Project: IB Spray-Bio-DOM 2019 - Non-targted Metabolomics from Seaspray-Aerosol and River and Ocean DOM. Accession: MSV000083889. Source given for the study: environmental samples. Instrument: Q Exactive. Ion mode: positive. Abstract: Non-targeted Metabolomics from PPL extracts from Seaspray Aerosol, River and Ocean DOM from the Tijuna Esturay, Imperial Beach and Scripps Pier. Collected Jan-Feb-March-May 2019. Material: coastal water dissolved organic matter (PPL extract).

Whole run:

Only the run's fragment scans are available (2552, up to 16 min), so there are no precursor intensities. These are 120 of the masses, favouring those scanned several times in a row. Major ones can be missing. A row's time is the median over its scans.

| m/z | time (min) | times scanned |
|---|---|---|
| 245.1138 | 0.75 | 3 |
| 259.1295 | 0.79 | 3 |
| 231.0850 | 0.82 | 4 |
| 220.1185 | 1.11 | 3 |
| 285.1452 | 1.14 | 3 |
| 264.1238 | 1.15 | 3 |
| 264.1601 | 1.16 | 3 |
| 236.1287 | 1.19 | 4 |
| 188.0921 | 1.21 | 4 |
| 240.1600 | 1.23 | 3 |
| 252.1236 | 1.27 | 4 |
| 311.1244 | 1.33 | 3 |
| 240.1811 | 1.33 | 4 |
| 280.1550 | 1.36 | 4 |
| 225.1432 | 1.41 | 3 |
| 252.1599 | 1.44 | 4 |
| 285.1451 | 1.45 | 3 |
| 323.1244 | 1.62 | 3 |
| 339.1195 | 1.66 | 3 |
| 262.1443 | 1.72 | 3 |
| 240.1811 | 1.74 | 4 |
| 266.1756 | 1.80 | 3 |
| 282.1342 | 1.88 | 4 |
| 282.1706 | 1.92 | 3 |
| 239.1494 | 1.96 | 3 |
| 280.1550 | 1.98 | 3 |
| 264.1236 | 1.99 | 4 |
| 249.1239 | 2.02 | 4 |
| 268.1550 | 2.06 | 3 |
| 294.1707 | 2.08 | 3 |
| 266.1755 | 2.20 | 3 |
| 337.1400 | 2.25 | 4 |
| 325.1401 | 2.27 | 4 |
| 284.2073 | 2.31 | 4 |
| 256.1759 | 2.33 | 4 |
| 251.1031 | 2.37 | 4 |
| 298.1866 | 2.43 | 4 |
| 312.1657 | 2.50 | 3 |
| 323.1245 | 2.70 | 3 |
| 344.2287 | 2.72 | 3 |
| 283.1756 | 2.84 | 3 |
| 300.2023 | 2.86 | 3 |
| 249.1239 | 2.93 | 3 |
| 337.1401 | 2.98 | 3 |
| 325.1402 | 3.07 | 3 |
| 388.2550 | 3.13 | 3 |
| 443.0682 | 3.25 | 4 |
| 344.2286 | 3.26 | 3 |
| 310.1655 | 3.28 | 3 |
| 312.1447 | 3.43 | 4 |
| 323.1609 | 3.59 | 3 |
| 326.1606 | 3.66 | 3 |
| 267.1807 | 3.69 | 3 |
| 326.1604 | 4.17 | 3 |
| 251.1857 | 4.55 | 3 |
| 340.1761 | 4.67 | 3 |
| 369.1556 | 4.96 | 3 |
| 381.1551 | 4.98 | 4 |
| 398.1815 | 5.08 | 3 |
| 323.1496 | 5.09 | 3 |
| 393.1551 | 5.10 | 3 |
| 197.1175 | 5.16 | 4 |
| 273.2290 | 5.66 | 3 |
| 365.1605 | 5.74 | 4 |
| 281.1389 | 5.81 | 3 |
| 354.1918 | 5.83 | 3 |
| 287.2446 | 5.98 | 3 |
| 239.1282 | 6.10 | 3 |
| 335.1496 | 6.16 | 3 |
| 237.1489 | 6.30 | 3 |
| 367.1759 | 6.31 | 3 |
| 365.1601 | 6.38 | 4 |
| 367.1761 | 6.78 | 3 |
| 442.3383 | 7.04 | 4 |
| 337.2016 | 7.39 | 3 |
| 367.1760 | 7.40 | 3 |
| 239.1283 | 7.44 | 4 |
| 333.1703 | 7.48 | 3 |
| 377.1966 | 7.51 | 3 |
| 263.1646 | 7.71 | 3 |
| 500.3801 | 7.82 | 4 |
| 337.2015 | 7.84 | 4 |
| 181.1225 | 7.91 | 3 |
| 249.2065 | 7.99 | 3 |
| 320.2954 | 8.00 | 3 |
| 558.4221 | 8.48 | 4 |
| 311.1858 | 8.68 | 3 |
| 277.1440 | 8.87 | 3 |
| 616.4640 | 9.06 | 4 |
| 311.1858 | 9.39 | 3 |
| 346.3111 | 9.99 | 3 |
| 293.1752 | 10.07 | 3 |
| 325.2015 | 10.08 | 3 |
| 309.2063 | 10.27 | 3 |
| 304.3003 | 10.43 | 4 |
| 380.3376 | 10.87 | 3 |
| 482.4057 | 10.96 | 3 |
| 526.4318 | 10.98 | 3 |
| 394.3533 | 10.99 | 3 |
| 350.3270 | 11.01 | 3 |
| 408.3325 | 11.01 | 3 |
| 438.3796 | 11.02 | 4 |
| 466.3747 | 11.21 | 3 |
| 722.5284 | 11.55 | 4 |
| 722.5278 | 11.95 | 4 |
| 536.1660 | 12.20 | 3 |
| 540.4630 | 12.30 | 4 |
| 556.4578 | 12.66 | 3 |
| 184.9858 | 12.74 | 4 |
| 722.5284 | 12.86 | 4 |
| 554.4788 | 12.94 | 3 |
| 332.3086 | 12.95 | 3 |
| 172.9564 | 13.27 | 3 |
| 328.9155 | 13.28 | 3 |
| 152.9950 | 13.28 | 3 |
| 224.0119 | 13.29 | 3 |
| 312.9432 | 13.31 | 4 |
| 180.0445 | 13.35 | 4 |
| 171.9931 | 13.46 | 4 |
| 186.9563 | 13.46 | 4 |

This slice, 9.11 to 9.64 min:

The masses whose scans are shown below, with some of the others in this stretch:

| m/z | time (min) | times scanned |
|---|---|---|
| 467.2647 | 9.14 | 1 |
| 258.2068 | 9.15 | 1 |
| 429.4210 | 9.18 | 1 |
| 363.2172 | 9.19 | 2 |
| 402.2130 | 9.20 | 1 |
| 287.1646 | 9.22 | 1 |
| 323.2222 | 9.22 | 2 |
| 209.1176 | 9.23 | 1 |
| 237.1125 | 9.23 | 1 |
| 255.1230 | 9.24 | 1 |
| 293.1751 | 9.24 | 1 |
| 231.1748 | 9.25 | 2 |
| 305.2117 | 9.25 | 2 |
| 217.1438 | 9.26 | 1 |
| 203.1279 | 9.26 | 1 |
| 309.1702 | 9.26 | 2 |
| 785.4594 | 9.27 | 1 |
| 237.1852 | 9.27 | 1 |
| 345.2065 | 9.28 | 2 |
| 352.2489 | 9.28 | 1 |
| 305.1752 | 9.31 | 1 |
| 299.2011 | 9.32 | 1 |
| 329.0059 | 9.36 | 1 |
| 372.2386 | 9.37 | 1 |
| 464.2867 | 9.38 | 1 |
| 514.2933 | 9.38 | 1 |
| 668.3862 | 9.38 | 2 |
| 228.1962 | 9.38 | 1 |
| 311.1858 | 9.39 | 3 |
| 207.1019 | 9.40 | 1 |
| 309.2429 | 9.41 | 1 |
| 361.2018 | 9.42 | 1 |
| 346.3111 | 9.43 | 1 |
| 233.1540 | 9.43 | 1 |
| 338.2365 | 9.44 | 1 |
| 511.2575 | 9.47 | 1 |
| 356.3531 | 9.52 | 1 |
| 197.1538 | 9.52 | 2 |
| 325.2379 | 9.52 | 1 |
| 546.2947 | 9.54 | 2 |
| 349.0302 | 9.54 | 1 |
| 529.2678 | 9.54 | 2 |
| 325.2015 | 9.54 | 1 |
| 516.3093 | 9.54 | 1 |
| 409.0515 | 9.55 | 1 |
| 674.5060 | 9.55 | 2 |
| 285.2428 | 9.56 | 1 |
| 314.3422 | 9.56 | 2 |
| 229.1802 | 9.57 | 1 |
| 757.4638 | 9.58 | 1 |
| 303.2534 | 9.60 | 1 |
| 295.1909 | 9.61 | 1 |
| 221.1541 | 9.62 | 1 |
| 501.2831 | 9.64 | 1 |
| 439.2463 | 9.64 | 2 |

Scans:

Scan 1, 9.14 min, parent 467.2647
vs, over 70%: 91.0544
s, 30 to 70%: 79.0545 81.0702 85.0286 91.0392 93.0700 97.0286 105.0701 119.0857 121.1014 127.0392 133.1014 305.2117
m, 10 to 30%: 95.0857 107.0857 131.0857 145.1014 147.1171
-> Assigned product ions: 133.1014 C10H13+, 105.0701 C8H9+, 97.0286 C5H5O2+, 91.0544 C7H7+, 91.0392 C3H7O3+, 85.0286 C4H5O2+. Ion formula C25H39O8+; adduct and structure open.

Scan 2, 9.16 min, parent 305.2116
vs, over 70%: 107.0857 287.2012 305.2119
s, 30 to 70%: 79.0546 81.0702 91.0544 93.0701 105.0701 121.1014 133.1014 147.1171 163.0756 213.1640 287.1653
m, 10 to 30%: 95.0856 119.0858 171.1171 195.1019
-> Assigned product ions: 287.2012 C19H27O2+, 107.0857 C8H11+. Ion formula C19H29O3+; adduct and structure open.

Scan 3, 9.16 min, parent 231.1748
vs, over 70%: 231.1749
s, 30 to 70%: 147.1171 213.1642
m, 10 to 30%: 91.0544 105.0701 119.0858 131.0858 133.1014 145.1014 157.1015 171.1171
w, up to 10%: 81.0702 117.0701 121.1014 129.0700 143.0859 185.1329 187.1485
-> Peaks explained: 213.1642 C16H21+, 171.1171 C13H15+, 147.1171 C11H15+, 133.1014 C10H13+, 131.0858 C10H11+, 105.0701 C8H9+. Ion formula C16H23O+; adduct and structure open.

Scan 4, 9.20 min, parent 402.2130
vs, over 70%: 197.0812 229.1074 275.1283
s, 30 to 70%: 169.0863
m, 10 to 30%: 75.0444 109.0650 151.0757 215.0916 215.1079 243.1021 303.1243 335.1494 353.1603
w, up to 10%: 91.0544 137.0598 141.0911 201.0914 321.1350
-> Likely formula C19H28O8 ([M+NH4]+, ion C19H32NO8+).

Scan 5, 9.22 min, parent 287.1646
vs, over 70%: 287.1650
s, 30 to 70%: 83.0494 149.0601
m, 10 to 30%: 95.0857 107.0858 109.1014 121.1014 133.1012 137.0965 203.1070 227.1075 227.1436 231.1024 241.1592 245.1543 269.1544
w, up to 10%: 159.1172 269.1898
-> Fragment formulas: 269.1544 C18H21O2+, 149.0601 C9H9O2+, 83.0494 C5H7O+. Ion formula C18H23O3+; adduct and structure open.

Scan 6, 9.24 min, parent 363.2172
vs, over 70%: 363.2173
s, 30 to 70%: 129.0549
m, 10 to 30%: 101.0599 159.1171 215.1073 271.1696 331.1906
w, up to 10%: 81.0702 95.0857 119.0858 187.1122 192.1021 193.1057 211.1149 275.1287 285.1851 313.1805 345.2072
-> Likely formula C21H30O5 ([M+H]+, ion C21H31O5+).

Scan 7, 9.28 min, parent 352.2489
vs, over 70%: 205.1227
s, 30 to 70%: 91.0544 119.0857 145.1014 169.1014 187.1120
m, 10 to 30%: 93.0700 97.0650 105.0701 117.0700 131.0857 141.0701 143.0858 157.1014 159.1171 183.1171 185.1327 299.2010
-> Peaks explained: 205.1227 C13H17O2+, 187.1120 C13H15O+. Likely formula C20H30O4 ([M+NH4]+, ion C20H34NO4+).

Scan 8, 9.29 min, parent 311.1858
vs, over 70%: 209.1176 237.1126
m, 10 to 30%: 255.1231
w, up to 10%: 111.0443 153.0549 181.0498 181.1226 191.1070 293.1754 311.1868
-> Fragments: 293.1754 C17H25O4+, 255.1231 C13H19O5+, 237.1126 C13H17O4+, 209.1176 C12H17O3+, 191.1070 C12H15O2+, 153.0549 C8H9O3+. Likely formula C17H26O5 ([M+H]+, ion C17H27O5+).

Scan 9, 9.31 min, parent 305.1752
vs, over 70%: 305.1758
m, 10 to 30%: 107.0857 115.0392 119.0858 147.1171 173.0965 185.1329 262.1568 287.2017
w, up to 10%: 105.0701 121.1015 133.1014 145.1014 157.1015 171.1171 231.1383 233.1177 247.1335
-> Assigned ions: 185.1329 C14H17+, 173.0965 C12H13O+, 147.1171 C11H15+, 119.0858 C9H11+, 115.0392 C5H7O3+, 107.0857 C8H11+. Ion formula C18H25O4+; adduct and structure open.

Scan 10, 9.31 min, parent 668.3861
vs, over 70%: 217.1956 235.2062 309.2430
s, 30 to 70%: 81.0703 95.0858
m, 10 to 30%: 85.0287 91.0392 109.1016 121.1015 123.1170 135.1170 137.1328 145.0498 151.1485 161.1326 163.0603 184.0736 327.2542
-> Fragments: 309.2430 C19H33O3+, 235.2062 C16H27O+, 217.1956 C16H25+. Tentative composition C31H58NO14+.

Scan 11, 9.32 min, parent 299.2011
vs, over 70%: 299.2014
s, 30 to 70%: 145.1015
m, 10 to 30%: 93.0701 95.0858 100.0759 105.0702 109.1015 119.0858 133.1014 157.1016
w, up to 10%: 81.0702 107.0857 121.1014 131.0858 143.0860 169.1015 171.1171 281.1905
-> Comes out with scan 7, and the two masses fit one molecule, C20H30O4, as [M+NH4]+ there and [M+H-2H2O]+ here. That would make the ion C20H27O2+.

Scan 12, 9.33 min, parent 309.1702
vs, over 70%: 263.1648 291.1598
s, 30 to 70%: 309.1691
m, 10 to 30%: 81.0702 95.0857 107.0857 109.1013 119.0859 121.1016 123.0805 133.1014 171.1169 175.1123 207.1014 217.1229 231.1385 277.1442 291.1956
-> Ion formula C17H25O5+; adduct and structure open. A better scan would help confirm this.
Candidates for C17H24O5 [M+H]+, with the chance of each: CCC1CC2(CC)OC(=CC(=O)OC)C3(CC)OC(=O)C1C23 (0.06); COC1=C(C)C2(O)C(C)C(=O)OC3CCC(C)C(C1=O)C32C (0.05); C=CCC1C(=O)OC2OC3(C)CCC4C(C)CCC1C24OO3 (0.03); other (0.86)

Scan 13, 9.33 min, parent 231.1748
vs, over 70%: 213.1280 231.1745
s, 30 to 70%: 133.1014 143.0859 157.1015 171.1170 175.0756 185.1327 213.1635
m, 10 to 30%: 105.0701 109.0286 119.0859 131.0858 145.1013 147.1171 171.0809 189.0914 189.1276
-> Fragment formulas: 213.1635 C16H21+, 185.1327 C14H17+, 171.1170 C13H15+, 157.1015 C12H13+. Ion formula C16H23O+; adduct and structure open.

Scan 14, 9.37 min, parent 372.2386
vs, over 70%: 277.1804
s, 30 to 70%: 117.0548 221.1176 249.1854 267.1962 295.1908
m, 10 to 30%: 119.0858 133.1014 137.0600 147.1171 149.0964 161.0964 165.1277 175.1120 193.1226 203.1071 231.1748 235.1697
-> Assigned ions: 295.1908 C17H27O4+, 277.1804 C17H25O3+, 267.1962 C16H27O3+, 249.1854 C16H25O2+. Likely formula C19H30O6 ([M+NH4]+, ion C19H34NO6+).

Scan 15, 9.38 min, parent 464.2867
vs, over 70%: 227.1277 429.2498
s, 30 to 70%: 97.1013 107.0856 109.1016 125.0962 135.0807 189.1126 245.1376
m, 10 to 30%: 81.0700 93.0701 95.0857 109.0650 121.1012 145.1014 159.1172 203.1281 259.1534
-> Peaks explained: 429.2498 C22H37O8+, 227.1277 C12H19O4+, 125.0962 C8H13O+. Tentative composition C22H42NO9+.

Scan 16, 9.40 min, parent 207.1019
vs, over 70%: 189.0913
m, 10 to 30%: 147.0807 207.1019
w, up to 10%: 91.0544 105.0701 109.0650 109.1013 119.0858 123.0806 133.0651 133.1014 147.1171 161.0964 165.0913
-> Fragment formulas: 189.0913 C12H13O2+, 147.0807 C10H11O+. Ion formula C12H15O3+; adduct and structure open.

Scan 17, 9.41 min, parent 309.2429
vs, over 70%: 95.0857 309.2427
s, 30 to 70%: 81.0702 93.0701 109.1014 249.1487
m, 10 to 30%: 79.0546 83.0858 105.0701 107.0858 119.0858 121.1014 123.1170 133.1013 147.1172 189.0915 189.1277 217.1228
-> Fragments: 109.1014 C8H13+, 95.0857 C7H11+, 81.0702 C6H9+. Ion formula C19H33O3+; adduct and structure open.

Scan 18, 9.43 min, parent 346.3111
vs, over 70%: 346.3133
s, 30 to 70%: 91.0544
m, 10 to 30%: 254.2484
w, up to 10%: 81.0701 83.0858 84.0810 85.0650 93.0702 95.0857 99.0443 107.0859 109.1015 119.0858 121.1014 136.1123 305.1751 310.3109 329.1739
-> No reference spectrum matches. Candidate ion formulas, none certain: C23H40NO+ 0.83. Top candidate: [M+H]+ of C23H39NO. Assuming C23H40NO+: assigned product ions: 254.2484 C16H32NO+, 119.0858 C9H11+, 109.1015 C8H13+, 95.0857 C7H11+, 91.0544 C7H7+, 81.0701 C6H9+.

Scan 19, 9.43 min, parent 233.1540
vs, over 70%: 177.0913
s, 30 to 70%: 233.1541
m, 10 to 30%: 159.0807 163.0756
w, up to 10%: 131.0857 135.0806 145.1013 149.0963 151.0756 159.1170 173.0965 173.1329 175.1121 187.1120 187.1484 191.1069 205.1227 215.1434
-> Fragments: 177.0913 C11H13O2+, 163.0756 C10H11O2+, 159.0807 C11H11O+, 131.0857 C10H11+. Ion formula C15H21O2+; adduct and structure open.

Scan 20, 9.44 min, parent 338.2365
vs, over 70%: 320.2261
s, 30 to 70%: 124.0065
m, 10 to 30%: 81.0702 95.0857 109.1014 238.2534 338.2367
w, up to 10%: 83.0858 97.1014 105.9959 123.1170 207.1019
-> Fragments: 320.2261 C16H34NO3S+, 124.0065 C2H6NO3S+, 95.0857 C7H11+, 81.0702 C6H9+. Likely formula C16H35NO4S ([M+H]+, ion C16H36NO4S+). Likely class: Organic sulfonic acids and derivatives.
Candidates for C16H35NO4S [M+H]+, with the chance of each: CCCCCCCCCCCCCC(O)C(N)CS(=O)(=O)O (in silico) (0.14); CCCCCCCCCCCCC(O)CC(N)CS(=O)(=O)O (in silico) (0.04); other (0.82)

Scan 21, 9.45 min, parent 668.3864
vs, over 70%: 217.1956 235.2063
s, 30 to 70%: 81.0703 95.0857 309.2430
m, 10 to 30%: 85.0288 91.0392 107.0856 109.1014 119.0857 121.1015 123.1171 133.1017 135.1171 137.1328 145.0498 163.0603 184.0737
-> Assigned product ions: 309.2430 C19H33O3+, 235.2063 C16H27O+, 217.1956 C16H25+, 95.0857 C7H11+. Tentative composition C31H58NO14+.

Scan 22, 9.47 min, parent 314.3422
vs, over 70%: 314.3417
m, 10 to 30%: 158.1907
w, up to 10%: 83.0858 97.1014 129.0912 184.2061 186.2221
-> Ion formula C20H44NO+; adduct and structure open.

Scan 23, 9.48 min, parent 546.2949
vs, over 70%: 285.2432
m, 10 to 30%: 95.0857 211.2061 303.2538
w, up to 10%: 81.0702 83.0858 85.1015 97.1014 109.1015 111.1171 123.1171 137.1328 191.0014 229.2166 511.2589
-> Assigned product ions: 303.2538 C17H35O4+, 285.2432 C17H33O3+, 211.2061 C14H27O+, 109.1015 C8H13+, 95.0857 C7H11+, 85.1015 C6H13+. A weak lead: SQMG 14:0, C23H44O11S, [M+NH4]+.

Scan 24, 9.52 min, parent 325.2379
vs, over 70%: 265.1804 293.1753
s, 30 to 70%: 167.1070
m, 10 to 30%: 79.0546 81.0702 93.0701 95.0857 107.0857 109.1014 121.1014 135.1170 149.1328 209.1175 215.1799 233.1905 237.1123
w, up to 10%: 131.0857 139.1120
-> Assigned product ions: 265.1804 C16H25O3+, 167.1070 C10H15O2+. Probably MG 16:3, C19H32O4, as [M+H]+.

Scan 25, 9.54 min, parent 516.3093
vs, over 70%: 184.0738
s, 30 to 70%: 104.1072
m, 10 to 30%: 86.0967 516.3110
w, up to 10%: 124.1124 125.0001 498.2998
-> lysophosphatidylcholine; LPC 18:4; C26H46NO7P; [M+H]+. Double-bond position and branching are not determined.

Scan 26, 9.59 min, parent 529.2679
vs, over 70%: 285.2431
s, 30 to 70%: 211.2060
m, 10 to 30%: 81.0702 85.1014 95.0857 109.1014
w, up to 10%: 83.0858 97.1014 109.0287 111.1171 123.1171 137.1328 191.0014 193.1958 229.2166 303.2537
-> Elutes with scan 23, and the two masses fit one molecule, C23H44O11S, as [M+NH4]+ there and [M+H]+ here. Assigned ions: 285.2431 C17H33O3+, 211.2060 C14H27O+, 95.0857 C7H11+. Probably SQMG 14:0, C23H44O11S, as [M+H]+.

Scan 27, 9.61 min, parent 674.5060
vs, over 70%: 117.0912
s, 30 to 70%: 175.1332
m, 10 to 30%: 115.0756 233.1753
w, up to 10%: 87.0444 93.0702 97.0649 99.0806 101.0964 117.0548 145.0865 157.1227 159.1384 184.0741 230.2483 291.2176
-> Fragment formulas: 175.1332 C9H19O3+, 117.0912 C6H13O2+. [M+NH4]+ of C33H68O12, probably PPG (11), CC(O)COC(C)COC(C)COC(C)COC(C)COC(C)COC(C)COC(C)COC(C)COC(C)COC(C)CO. Likely class: Organooxygen compounds.
Candidates for C33H68O12 [M+NH4]+, with the chance of each: PPG (11), CC(O)COC(C)COC(C)COC(C)COC(C)COC(C)COC(C)COC(C)COC(C)COC(C)COC(C)CO (0.70); other (0.30)

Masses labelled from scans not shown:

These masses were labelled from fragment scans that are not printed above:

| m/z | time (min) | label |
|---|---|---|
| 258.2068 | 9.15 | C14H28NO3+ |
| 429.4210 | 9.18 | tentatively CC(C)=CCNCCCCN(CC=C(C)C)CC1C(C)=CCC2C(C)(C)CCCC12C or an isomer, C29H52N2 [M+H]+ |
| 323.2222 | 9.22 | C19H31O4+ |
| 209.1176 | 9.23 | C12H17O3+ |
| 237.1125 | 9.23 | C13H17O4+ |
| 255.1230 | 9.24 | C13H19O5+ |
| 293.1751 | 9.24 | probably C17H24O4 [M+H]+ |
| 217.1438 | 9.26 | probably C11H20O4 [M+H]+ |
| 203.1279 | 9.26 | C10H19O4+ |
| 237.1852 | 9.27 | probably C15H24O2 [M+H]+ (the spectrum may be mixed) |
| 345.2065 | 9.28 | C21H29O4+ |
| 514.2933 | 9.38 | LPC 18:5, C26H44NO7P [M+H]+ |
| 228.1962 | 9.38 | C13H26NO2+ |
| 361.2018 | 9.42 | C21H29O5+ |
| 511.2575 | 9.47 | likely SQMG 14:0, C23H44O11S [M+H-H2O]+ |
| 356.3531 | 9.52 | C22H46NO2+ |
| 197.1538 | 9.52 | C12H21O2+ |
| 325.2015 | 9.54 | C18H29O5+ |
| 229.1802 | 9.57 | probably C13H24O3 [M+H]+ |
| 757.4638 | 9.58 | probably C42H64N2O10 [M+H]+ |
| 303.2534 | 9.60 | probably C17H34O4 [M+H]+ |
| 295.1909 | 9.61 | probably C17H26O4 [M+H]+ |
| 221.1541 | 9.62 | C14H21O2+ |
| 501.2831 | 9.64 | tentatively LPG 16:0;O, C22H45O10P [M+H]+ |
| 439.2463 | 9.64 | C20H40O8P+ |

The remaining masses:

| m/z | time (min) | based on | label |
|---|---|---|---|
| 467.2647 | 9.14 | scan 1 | C25H39O8+ |
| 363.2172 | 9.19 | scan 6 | probably C21H30O5 [M+H]+ |
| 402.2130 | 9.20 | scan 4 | probably C19H28O8 [M+NH4]+ |
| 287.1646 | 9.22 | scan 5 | C18H23O3+ |
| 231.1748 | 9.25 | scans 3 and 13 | C16H23O+ |
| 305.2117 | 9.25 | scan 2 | C19H29O3+ |
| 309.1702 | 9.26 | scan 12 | probably C17H25O5+ |
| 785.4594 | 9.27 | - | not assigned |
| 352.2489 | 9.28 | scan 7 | probably C20H30O4 [M+NH4]+ |
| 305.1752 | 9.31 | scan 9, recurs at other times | C18H25O4+ (perhaps background, or a peak's tail) |
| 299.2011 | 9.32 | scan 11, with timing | probably [M+H-2H2O]+ of the molecule that gives 352.2489 (C20H30O4) |
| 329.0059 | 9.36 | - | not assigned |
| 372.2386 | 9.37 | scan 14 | probably C19H30O6 [M+NH4]+ |
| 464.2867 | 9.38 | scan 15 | tentatively C22H42NO9+ |
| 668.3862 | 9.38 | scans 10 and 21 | tentatively C31H58NO14+ |
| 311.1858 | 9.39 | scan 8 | probably C17H26O5 [M+H]+ |
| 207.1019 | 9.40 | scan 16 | C12H15O3+ |
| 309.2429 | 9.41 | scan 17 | C19H33O3+ |
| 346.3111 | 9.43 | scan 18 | not assigned |
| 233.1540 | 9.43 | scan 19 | C15H21O2+ |
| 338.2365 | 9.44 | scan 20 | probably C16H35NO4S [M+H]+ |
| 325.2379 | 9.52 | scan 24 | likely MG 16:3, C19H32O4 [M+H]+ |
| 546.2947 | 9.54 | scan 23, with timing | probably [M+NH4]+ of the molecule that gives 529.2678 (likely SQMG 14:0) |
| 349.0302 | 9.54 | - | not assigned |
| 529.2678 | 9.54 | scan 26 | likely SQMG 14:0, C23H44O11S [M+H]+ |
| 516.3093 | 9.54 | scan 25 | LPC 18:4, C26H46NO7P [M+H]+ |
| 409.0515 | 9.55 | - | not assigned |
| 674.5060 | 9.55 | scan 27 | likely PPG (11), C33H68O12 [M+NH4]+, usually a lab contaminant |
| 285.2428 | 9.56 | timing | probably [M+H-H2O]+ of the molecule that gives 303.2534 (C17H34O4) |
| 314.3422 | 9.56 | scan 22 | C20H44NO+ |

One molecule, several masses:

- At 9.28 min, 2 masses probably come from one molecule, C20H30O4: 352.2489 [M+NH4]+ and 299.2011 [M+H-2H2O]+.
- At 9.54 min, 2 masses probably come from one molecule, likely SQMG 14:0 (C23H44O11S): 529.2678 [M+H]+ and 546.2947 [M+NH4]+.
- At 9.60 min, 2 masses probably come from one molecule, C17H34O4: 303.2534 [M+H]+ and 285.2428 [M+H-H2O]+.